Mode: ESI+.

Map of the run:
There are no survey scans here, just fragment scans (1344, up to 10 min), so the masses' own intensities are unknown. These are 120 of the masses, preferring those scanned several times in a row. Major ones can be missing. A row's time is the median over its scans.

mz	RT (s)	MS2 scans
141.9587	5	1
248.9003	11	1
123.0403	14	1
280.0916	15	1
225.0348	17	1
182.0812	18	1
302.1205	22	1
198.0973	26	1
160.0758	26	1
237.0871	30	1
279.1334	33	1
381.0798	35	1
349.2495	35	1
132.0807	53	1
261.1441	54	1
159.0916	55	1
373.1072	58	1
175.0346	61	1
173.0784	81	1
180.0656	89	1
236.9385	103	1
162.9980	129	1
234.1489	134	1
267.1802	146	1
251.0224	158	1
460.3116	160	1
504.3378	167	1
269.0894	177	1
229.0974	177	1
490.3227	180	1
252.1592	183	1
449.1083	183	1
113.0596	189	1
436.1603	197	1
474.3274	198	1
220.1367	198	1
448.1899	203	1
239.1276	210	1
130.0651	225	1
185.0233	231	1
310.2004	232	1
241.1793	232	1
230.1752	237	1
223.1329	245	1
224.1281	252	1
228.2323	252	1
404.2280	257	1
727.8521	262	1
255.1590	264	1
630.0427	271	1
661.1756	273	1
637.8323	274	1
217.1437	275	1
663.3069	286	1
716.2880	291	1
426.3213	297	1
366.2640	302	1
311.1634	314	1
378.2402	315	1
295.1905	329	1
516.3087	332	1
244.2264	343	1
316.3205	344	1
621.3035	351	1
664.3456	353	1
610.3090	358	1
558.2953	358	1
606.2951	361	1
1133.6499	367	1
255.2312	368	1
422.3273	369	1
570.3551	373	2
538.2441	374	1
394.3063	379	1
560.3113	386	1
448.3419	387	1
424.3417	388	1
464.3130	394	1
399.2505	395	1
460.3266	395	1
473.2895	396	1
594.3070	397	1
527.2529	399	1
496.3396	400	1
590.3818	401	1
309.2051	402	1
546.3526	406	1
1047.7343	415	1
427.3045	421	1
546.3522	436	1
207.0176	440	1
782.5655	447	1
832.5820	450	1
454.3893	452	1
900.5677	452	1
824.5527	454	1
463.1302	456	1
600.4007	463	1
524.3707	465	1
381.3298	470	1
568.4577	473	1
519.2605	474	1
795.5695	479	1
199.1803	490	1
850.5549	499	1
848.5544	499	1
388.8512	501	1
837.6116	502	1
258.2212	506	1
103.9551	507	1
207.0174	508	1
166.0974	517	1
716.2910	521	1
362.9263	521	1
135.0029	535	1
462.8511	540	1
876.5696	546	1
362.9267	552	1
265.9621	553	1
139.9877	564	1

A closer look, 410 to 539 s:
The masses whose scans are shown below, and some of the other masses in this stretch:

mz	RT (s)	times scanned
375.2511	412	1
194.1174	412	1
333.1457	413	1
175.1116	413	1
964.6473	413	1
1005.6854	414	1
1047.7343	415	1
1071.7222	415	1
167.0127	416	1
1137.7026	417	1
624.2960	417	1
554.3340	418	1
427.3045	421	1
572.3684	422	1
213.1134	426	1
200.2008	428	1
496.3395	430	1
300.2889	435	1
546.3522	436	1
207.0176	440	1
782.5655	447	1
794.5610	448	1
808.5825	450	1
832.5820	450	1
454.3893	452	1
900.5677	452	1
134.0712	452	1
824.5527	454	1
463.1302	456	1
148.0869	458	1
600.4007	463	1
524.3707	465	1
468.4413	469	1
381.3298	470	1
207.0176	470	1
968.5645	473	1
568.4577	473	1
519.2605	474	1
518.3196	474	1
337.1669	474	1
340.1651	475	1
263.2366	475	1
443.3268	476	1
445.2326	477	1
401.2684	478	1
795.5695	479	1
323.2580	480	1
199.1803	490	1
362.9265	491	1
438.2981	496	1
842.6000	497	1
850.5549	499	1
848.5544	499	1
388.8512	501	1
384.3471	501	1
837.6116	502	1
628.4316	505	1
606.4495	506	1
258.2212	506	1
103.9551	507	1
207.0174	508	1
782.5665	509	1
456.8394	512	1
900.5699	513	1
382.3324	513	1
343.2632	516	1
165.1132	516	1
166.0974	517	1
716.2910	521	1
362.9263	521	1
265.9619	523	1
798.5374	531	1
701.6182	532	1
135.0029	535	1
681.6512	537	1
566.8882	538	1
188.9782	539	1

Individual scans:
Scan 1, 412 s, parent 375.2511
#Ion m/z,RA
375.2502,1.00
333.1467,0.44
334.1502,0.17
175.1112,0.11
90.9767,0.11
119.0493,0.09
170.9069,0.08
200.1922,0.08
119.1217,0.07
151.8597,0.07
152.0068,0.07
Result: Best ion formula, uncertain: C21H36NaO4+. Another ion of the same compound would help confirm this.

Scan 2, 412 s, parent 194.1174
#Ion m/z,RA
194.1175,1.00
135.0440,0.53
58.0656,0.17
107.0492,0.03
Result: Fragment formulas: 135.0440 C8H7O2+, 107.0492 C7H7O+, 58.0656 C3H8N+. [M]+ of C11H16NO2; best candidate, uncertain: (4-carboxyphenyl)methyl-trimethylazanium, C[N+](C)(C)Cc1ccc(C(=O)O)cc1.
Candidates for C11H16NO2 [M]+, with the chance of each:
- (4-carboxyphenyl)methyl-trimethylazanium, C[N+](C)(C)Cc1ccc(C(=O)O)cc1 (0.58)
- (3-carboxyphenyl)methyl-trimethylazanium, C[N+](C)(C)Cc1cccc(C(=O)O)c1 (0.06)
- other (0.36)

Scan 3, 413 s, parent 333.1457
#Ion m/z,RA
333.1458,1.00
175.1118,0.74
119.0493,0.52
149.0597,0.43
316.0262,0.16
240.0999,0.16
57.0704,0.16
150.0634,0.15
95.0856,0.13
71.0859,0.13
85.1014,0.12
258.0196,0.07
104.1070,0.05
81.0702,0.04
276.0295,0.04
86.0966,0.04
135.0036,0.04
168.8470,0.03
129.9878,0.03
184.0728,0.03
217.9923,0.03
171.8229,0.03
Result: Ranked ion formulas (unconfirmed): C17H21N2O5+, score 0.14. Low-mass fragments fit 104.1070 C5H14NO+, 95.0856 C7H11+, 85.1014 C6H13+, 71.0859 C5H11+, 57.0704 C4H9+.

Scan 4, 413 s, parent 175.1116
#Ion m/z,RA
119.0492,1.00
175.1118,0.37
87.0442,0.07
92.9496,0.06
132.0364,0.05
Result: Best ion formula, uncertain: C12H15O+. Possibly formed in the source.

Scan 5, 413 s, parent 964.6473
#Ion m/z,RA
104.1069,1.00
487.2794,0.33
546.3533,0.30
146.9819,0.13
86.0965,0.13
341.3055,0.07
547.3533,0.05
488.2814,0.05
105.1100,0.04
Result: Best ion formula, uncertain: C46H97N2O14P2+. What was isolated is the M+1 isotope of that ion.

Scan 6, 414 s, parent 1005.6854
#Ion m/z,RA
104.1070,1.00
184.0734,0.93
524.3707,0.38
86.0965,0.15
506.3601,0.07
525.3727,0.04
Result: Low-mass fragments fit 104.1070 C5H14NO+, 86.0965 C5H12N+. Often a marker: 104.1070 (choline); isomers are possible.

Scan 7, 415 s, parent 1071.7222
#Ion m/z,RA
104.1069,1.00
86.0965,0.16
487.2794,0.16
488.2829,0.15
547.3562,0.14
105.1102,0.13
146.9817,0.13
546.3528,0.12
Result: Ion formula C52H108N2NaO14P2+; adduct and structure open. What was isolated is the M+2 isotope of that ion.

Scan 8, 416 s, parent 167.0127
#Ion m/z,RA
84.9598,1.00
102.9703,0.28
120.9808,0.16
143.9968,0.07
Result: Likely inorganic or metal-containing ion.

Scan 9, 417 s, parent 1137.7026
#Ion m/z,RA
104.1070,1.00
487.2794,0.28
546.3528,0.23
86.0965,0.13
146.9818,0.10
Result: Low-mass fragments fit 104.1070 C5H14NO+, 86.0965 C5H12N+. Often a marker: 104.1070 (choline); isomers are possible.

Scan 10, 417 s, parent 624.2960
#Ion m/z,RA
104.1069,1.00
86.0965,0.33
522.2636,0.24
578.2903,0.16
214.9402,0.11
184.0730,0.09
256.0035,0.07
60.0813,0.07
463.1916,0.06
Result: Losses from the precursor: CH2O2 to 578.2903. Low-mass fragments fit 104.1069 C5H14NO+, 86.0965 C5H12N+, 60.0813 C3H10N+. Often a marker: 104.1069 (choline); isomers are possible.

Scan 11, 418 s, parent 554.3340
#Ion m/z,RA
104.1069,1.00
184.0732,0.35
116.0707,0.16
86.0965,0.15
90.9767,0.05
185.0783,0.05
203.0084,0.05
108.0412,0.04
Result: Ranked ion formulas (unconfirmed): C24H55NNaO7P2+, score 0.15. Low-mass fragments fit 116.0707 C5H10NO2+, 104.1069 C5H14NO+, 86.0965 C5H12N+. Often a marker: 104.1069 (choline); isomers are possible.

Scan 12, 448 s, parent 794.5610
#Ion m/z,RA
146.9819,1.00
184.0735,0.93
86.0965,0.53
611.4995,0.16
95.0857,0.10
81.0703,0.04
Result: Low-mass fragments fit 95.0857 C7H11+, 86.0965 C5H12N+.

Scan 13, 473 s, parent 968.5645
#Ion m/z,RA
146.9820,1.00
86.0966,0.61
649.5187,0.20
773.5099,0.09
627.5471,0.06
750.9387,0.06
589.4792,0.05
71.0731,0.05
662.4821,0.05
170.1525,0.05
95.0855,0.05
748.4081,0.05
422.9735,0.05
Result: Low-mass fragments fit 95.0855 C7H11+, 86.0966 C5H12N+. Often a marker: 86.0966 (leucine or isoleucine immonium); isomers are possible.

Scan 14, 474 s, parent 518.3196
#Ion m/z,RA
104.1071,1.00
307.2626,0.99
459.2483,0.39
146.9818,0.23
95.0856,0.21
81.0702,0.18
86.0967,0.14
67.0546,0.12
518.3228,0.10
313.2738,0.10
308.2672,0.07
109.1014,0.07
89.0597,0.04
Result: Tentative: LPC 16:0 (C24H50NO7P, [M+Na]+).

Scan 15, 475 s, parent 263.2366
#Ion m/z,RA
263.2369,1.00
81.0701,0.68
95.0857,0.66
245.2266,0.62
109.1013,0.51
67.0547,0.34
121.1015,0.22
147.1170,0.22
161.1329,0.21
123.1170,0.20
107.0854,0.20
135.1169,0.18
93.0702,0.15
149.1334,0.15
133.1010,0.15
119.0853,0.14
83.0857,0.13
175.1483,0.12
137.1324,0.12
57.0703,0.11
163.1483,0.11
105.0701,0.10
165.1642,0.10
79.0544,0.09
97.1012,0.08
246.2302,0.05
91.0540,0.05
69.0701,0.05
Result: Assigned ions: 245.2266 C18H29+, 121.1015 C9H13+, 109.1013 C8H13+, 95.0857 C7H11+, 81.0701 C6H9+, 67.0547 C5H7+. Ion formula C18H31O+; adduct and structure open. Class: Fatty Acyls.

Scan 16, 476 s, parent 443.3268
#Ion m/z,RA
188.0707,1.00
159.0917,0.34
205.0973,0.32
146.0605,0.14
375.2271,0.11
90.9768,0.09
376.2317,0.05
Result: Assigned product ions: 188.0707 C11H10NO2+, 159.0917 C10H11N2+. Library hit: C16:0 N-Acyl Tryptophan; C27H42N2O3; [M+H]+; CCCCCCCCCCCCCCCC(=O)NC(Cc1c[nH]c2ccccc12)C(=O)O. Branching and double-bond position are not determined by this spectrum.

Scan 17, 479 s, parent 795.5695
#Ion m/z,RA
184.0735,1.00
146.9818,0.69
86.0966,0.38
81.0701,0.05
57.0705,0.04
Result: Best ion formula, uncertain: C45H81NO8P+.

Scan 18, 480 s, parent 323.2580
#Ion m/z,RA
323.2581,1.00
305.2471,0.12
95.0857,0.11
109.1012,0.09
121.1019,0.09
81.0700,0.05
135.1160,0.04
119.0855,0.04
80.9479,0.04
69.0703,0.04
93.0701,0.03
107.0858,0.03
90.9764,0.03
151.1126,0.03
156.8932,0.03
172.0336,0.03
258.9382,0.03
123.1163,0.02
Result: Assigned ions: 305.2471 C20H33O2+, 95.0857 C7H11+. Ion formula C20H35O3+; adduct and structure open.

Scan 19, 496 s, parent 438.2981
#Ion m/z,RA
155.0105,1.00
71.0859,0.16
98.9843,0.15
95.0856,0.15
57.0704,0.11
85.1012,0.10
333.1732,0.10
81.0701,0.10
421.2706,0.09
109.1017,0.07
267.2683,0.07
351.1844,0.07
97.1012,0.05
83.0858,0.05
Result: Peaks explained: 155.0105 C3H8O5P+, 98.9843 H4O4P+, 95.0856 C7H11+, 71.0859 C5H11+. Ion formula C21H45NO6P+; adduct and structure open.
Candidates for C21H41O6P [M+NH4]+, with the chance of each:
- CPA(18:0/0:0), CCCCCCCCCCCCCCCCCC(=O)OCC1COP(=O)(O)O1 (0.45)
- CCCCCCCC=CCCCCCCCCC1OCC(COP(=O)(O)O)O1 (0.03)
- other (0.52)

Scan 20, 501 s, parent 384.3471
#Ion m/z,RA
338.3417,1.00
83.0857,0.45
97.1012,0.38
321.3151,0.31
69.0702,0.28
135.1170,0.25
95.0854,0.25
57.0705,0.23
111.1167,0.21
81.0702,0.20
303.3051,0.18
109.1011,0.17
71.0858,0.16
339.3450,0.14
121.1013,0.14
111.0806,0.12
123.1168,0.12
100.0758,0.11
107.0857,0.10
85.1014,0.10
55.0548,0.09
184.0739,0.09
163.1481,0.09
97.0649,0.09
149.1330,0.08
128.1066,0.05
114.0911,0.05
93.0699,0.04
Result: Fragments: 338.3417 C22H44NO+, 321.3151 C22H41O+, 135.1170 C10H15+, 97.1012 C7H13+, 83.0857 C6H11+, 69.0702 C5H9+. C23H46NO3+; most likely C23H45NO3 as [M+H]+. No structure assigned.
Candidates for C23H45NO3 [M+H]+, with the chance of each:
- 23-amino-23-oxotricosanoic acid, NC(=O)CCCCCCCCCCCCCCCCCCCCCC(=O)O (0.14)
- other (0.86)

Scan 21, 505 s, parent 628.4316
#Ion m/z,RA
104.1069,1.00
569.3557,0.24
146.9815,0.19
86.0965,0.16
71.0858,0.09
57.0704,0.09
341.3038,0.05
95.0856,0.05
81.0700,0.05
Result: Fragment formulas: 569.3557 C29H55NaO7P+, 146.9815 C2H5NaO4P+, 104.1069 C5H14NO+, 86.0965 C5H12N+, 71.0858 C5H11+, 57.0704 C4H9+. Lipid LPC 24:1 (C32H64NO7P, [M+Na]+); chains and positions are not fixed.

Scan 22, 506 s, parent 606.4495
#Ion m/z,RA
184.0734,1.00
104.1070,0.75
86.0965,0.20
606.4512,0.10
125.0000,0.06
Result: Elutes with scan 21, and together they fit one molecule, C32H64NO7P, as [M+Na]+ there and [M+H]+ here. Fragment formulas: 184.0734 C5H15NO4P+, 125.0000 C2H6O4P+, 104.1070 C5H14NO+, 86.0965 C5H12N+. Lipid: LPC 24:1 (C32H64NO7P, [M+H]+).

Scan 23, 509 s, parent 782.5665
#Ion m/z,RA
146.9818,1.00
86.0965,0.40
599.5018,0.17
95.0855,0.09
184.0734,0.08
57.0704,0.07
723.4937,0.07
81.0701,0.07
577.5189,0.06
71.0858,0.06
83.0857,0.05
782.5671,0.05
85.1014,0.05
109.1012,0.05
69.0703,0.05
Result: Fragments: 146.9818 C2H5NaO4P+, 86.0965 C5H12N+. Lipid PC 34:1 (C42H82NO8P, [M+Na]+); chains and positions are not fixed.

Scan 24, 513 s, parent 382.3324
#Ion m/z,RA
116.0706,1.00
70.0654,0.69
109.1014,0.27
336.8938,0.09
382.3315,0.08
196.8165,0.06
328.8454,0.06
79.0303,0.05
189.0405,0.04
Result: Assigned product ions: 116.0706 C5H10NO2+, 109.1014 C8H13+, 70.0654 C4H8N+. C23H44NO3+; most likely C23H43NO3 as [M+H]+. No structure assigned. Class: Carboxylic acids and derivatives.
Candidates for C23H43NO3 [M+H]+, with the chance of each:
- N-Stearoyl proline, CCCCCCCCCCCCCCCCCC(=O)N1CCCC1C(=O)O (0.43)
- other (0.57)

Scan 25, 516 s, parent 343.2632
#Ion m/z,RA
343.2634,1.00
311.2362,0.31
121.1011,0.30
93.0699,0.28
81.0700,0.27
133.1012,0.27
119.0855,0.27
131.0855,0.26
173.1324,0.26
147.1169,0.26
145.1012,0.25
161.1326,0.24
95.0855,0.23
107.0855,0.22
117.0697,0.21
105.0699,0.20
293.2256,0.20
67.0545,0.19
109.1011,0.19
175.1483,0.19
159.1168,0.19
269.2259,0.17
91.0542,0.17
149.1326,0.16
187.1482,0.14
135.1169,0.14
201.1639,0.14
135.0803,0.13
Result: Fragment formulas: 311.2362 C22H31O+, 133.1012 C10H13+, 121.1011 C9H13+, 119.0855 C9H11+, 93.0699 C7H9+, 81.0700 C6H9+. Ion formula C23H35O2+; adduct and structure open. Class: Fatty Acyls.

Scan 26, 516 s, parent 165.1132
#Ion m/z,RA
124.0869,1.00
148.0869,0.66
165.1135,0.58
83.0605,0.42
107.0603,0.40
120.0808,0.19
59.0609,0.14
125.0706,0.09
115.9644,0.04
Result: Peaks explained: 148.0869 C8H10N3+, 124.0869 C6H10N3+, 107.0603 C6H7N2+, 83.0605 C4H7N2+. Ion formula C8H13N4+; adduct and structure open.

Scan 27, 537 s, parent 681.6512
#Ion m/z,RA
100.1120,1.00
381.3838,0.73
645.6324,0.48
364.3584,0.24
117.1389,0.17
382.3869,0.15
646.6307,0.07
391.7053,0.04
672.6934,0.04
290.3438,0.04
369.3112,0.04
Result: Fragments: 381.3838 C24H49N2O+, 369.3112 C21H41N2O3+, 364.3584 C24H46NO+, 117.1389 C6H17N2+, 100.1120 C6H14N+. C42H85N2O4+; most likely C42H84N2O4 as [M+H]+. No structure assigned.
Candidates for C42H84N2O4 [M+H]+, with the chance of each:
- CCCCCCC(O)CCCCCCCCCCC(=O)NCCCCCCNC(=O)CCCCCCCCCCC(O)CCCCCC (0.51)
- other (0.49)

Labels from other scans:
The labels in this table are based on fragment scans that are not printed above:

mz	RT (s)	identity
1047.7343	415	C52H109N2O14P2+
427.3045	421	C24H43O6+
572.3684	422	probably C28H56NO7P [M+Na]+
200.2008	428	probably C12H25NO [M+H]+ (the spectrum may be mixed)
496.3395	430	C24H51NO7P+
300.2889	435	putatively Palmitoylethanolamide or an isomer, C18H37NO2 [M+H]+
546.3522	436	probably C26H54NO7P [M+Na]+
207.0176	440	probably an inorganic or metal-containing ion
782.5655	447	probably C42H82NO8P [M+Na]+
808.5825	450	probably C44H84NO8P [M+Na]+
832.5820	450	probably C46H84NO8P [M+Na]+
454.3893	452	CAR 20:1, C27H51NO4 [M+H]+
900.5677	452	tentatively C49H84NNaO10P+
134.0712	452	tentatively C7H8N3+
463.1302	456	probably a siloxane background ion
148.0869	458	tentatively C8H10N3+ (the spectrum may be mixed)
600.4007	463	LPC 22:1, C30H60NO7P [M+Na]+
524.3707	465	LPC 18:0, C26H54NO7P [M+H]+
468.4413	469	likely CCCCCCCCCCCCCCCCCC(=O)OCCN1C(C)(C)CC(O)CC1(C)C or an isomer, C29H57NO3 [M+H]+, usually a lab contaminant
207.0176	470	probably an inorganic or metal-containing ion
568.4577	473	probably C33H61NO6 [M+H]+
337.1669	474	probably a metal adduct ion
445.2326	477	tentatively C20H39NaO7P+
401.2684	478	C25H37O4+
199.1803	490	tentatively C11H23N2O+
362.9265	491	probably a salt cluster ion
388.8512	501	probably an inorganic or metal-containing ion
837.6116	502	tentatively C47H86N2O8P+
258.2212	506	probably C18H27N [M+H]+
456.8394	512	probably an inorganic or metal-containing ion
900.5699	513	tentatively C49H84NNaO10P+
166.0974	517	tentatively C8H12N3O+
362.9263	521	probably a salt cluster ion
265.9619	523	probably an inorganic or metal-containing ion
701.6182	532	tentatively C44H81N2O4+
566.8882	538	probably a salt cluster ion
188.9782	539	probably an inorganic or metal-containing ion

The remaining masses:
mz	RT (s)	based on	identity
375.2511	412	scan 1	tentatively C21H36NaO4+
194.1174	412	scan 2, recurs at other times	tentatively (4-carboxyphenyl)methyl-trimethylazanium, C11H16NO2 [M]+, usually a lab contaminant (perhaps background, or a peak's tail)
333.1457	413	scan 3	unknown
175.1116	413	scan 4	tentatively C12H15O+
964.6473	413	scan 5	perhaps an isotope peak of C46H97N2O14P2+
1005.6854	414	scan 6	unknown
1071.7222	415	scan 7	perhaps an isotope peak of C52H108N2NaO14P2+
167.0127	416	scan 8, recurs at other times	probably an inorganic or metal-containing ion (perhaps background, or a peak's tail)
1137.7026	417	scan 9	unknown
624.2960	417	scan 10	unknown
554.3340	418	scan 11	unknown
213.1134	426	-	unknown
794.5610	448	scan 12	unknown
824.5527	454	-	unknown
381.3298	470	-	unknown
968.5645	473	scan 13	unknown
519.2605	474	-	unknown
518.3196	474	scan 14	tentatively LPC 16:0 or an isomer, C24H50NO7P [M+Na]+
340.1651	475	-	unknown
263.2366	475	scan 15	C18H31O+
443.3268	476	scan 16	putatively C16:0 N-Acyl Tryptophan or an isomer, C27H42N2O3 [M+H]+
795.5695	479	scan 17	perhaps an isotope peak of C45H81NO8P+
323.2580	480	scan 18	C20H35O3+
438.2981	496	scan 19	C21H45NO6P+
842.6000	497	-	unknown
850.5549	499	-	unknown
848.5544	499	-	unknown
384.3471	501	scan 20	probably C23H45NO3 [M+H]+
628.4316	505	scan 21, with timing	probably [M+Na]+ of the molecule that gives 606.4495 (LPC 24:1)
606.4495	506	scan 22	LPC 24:1, C32H64NO7P [M+H]+
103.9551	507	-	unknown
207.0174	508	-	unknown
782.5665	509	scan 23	PC 34:1, C42H82NO8P [M+Na]+
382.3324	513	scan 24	probably C23H43NO3 [M+H]+
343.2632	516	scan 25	C23H35O2+
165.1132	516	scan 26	C8H13N4+
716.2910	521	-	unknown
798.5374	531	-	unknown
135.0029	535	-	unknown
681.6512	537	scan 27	probably C42H84N2O4 [M+H]+

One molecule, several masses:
- At 506 s, 2 masses probably come from one molecule, LPC 24:1 (C32H64NO7P): 606.4495 [M+H]+ and 628.4316 [M+Na]+.